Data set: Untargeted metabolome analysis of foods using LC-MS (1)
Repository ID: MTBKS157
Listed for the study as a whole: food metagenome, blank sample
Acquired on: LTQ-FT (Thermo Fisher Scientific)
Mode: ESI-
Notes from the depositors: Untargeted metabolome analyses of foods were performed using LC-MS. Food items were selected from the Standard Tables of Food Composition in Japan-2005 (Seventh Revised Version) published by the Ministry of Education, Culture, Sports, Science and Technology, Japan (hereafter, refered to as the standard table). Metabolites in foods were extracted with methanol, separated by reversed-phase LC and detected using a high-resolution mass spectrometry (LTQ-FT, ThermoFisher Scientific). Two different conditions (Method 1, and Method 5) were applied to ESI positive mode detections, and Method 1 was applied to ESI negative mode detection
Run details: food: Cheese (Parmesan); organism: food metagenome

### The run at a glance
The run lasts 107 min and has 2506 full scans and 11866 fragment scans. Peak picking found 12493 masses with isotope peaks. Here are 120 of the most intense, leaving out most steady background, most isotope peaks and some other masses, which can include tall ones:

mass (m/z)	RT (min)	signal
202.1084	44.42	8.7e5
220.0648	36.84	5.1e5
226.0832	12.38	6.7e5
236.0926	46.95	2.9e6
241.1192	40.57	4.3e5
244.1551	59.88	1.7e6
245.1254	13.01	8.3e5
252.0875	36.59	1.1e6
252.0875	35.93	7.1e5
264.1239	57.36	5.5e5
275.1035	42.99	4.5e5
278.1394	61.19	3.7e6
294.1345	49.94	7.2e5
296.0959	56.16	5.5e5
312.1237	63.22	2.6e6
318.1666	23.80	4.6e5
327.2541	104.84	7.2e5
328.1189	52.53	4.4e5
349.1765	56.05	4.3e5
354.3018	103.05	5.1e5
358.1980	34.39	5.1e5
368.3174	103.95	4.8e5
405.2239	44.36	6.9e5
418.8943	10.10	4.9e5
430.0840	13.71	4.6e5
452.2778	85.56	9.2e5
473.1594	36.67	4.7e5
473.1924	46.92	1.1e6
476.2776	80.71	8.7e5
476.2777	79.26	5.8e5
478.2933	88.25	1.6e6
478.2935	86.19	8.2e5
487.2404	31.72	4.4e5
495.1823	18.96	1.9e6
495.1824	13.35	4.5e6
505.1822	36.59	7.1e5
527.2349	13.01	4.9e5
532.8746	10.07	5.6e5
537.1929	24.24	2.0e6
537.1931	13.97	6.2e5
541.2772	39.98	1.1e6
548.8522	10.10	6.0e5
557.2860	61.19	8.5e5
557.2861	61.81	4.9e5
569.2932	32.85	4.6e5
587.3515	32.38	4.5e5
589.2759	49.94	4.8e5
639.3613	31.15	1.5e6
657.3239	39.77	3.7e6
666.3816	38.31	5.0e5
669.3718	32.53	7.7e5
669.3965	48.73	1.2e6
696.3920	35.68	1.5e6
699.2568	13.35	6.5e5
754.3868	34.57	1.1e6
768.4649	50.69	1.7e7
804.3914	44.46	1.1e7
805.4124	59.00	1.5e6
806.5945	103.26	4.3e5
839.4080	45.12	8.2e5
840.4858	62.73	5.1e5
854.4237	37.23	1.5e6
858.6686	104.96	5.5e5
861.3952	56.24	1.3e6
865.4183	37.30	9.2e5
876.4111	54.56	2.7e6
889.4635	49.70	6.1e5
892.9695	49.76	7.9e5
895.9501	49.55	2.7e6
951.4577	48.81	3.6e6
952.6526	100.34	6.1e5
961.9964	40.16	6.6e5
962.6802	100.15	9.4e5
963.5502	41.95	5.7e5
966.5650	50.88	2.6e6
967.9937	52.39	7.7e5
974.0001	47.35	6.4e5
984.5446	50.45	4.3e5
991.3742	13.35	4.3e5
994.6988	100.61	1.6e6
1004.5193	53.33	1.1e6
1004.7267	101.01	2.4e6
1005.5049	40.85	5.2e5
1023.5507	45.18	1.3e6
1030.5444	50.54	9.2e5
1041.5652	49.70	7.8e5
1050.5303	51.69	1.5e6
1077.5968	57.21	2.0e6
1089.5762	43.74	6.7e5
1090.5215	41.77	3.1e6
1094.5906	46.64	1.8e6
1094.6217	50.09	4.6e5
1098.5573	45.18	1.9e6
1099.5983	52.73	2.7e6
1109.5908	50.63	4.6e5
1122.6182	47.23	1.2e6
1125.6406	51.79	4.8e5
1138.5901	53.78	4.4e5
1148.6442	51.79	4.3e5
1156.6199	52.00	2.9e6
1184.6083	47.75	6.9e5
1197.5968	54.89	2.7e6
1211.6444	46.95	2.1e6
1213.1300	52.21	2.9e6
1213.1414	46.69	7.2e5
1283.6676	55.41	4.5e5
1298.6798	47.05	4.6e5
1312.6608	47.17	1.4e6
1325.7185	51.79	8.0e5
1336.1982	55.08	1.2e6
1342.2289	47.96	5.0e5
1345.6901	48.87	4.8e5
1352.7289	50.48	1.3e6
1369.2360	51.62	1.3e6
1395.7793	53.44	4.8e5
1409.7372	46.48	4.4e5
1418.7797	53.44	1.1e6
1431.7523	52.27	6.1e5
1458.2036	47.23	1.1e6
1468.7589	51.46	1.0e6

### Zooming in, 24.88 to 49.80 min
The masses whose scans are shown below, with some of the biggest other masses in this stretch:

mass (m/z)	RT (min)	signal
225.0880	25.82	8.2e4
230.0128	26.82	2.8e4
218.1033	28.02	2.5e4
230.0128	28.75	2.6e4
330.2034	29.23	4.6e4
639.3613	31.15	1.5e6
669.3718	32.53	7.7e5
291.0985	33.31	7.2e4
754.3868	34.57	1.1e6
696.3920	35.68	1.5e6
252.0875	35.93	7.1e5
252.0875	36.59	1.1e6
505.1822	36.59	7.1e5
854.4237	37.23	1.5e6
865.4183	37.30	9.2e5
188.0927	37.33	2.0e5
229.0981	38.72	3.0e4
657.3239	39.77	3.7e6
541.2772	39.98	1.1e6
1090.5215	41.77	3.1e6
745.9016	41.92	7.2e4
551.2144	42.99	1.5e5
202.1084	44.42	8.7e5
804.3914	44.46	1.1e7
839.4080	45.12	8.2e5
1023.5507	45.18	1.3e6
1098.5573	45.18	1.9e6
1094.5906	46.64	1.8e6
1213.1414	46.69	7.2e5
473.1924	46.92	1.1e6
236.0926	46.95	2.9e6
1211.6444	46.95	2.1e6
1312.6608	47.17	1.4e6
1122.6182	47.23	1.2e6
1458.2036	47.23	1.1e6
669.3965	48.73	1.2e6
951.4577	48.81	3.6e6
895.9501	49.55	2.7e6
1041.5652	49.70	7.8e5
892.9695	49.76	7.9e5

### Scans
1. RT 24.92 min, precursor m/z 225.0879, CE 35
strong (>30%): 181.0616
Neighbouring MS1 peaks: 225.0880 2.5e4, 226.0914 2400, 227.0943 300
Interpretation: Tentative composition C10H13N2O4-. (p = 0.68).
Annotated peaks: 181.0616 C8H9N2O3-

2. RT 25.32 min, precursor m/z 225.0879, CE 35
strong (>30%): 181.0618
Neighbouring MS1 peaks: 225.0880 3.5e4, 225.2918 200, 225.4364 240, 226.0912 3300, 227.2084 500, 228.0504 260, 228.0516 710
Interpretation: Tentative composition C10H13N2O4-. (p = 0.68).
Annotated peaks: 181.0618 C8H9N2O3-

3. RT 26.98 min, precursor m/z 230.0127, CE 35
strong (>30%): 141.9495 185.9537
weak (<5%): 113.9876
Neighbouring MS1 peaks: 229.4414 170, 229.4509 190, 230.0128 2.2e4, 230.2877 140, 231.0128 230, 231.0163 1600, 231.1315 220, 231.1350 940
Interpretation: Reads as inorganic or metal-containing ion. (p = 0.65)

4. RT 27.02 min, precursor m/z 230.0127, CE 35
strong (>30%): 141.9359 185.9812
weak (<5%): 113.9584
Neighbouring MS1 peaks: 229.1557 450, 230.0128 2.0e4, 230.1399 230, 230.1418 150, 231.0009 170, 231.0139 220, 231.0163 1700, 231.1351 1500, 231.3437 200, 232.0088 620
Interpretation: Reads as inorganic or metal-containing ion. (p = 0.65)

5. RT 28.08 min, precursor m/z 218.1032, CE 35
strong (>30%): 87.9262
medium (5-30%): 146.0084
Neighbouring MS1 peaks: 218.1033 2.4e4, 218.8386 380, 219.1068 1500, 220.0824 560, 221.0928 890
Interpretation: Tentative composition C9H16NO5-. Much of the strong signal is not assigned to this ion.

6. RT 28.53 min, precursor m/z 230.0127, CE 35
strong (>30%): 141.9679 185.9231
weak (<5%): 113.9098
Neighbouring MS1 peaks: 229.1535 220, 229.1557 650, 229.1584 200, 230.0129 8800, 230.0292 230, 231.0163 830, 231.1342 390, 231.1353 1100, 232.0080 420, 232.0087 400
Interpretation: Reads as inorganic or metal-containing ion. (p = 0.65)

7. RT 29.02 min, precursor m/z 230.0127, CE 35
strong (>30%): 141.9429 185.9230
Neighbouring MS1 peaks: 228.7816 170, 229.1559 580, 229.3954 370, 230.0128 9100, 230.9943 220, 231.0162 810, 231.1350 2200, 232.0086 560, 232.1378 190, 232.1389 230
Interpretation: Reads as inorganic or metal-containing ion. (p = 0.65)

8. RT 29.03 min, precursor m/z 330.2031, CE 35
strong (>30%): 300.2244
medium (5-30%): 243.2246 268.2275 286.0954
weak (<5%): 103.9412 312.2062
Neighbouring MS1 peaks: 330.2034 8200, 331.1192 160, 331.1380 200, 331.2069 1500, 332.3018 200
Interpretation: Tentative composition C15H28N3O5-. Much of the strong signal is not assigned to this ion.

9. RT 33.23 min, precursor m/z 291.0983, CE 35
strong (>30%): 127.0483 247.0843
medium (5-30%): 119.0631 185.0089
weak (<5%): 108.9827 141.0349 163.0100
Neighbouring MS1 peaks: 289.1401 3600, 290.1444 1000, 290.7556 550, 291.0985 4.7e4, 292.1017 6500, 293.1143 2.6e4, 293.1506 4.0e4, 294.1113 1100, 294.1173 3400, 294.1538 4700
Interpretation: Tentatively Antineoplaston A10, O=C1CCC(NC(=O)Cc2ccccc2)C(=O)N1 (C13H14N2O3, [M+HCOO]-). (p = 0.56).
Candidates for C13H14N2O3 [M+HCOO]-, with the chance of each: Antineoplaston A10, O=C1CCC(NC(=O)Cc2ccccc2)C(=O)N1, p=56% | none of these, p=44%

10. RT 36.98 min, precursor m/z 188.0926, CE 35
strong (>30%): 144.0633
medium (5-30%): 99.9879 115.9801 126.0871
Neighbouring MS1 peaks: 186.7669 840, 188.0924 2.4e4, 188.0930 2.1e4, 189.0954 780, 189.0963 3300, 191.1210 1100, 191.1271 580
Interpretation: Tentative composition C8H14NO4-. Much of the strong signal is not assigned to this ion.

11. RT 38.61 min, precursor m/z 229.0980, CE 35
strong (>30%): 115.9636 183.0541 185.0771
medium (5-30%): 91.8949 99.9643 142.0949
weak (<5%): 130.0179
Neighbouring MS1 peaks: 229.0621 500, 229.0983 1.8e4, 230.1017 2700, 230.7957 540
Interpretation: Tentative composition C13H13N2O2-. Much of the strong signal is not assigned to this ion.

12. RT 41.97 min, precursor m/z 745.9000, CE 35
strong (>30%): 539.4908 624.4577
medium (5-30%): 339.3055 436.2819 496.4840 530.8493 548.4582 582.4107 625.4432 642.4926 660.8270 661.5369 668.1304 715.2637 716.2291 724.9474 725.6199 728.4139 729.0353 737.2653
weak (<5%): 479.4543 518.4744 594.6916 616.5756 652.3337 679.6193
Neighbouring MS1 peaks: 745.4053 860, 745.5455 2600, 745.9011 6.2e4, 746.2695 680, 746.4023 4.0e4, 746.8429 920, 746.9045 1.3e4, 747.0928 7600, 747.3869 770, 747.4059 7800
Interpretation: Reads as multiply charged ion. Another ion of the same compound would help confirm this. (p = 0.90)

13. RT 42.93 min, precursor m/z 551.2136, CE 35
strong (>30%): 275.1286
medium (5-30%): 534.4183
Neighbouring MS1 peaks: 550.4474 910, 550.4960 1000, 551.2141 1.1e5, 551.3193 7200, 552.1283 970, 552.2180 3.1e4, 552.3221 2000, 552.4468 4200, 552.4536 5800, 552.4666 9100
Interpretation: Tentative composition C27H35O12-. (p = 0.64).
Annotated peaks: 275.1286 C16H19O4-

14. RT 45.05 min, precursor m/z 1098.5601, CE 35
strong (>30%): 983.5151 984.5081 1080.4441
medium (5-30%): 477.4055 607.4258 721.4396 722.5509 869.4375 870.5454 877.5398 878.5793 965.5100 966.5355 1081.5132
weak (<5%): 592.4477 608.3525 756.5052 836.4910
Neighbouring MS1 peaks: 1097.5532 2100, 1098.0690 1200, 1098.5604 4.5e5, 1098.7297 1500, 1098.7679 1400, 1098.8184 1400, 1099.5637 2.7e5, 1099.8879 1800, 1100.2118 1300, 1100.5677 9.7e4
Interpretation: Tentatively CC(C)CC(NC(=O)C(Cc1ccccc1)NC(=O)CNC(=O)CNC(=O)C(N)Cc1ccc(O)cc1)C(=O)NC(CCCNC(=N)N)C(=O)NC(CCCCN)C(=O)NC(Cc1ccc(O)cc1)C(=O)N1CCCC1C(=O)O or a related isomer (C54H77N13O12, [M-H]-). (p = 0.51)

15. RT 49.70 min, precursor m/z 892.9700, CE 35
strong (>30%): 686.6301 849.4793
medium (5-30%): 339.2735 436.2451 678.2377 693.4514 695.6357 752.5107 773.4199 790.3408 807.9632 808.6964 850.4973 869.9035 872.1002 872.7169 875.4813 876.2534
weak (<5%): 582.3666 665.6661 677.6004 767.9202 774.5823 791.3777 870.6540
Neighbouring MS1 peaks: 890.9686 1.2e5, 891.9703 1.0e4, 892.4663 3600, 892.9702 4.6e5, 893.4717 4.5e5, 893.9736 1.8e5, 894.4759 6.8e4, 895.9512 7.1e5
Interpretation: Reads as multiply charged ion. Another ion of the same compound would help confirm this. (p = 0.90) The spectrum may be mixed.

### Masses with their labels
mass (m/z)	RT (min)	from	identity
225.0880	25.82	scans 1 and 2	tentatively C10H13N2O4-
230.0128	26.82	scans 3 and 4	probably an inorganic or metal-containing ion
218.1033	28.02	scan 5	tentatively C9H16NO5- (the spectrum may be mixed)
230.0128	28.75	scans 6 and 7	probably an inorganic or metal-containing ion
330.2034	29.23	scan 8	tentatively C15H28N3O5- (the spectrum may be mixed)
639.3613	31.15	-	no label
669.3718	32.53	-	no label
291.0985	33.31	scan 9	tentatively Antineoplaston A10, C13H14N2O3 [M+HCOO]-
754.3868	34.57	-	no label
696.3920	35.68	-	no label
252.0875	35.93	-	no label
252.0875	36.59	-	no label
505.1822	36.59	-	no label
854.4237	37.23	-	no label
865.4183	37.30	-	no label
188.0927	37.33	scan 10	tentatively C8H14NO4- (the spectrum may be mixed)
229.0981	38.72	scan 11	tentatively C13H13N2O2- (the spectrum may be mixed)
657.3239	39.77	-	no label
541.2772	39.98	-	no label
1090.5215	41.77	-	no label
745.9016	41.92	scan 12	probably a multiply charged ion
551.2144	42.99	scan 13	tentatively C27H35O12-
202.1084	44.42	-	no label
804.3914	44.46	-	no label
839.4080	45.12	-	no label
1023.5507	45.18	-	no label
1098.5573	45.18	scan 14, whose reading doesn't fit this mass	no label
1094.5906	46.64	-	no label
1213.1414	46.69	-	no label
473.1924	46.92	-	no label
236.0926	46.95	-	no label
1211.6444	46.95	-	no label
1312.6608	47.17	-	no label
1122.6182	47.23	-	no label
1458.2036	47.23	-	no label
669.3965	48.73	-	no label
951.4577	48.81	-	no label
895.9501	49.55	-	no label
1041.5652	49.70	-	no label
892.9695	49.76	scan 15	probably a multiply charged ion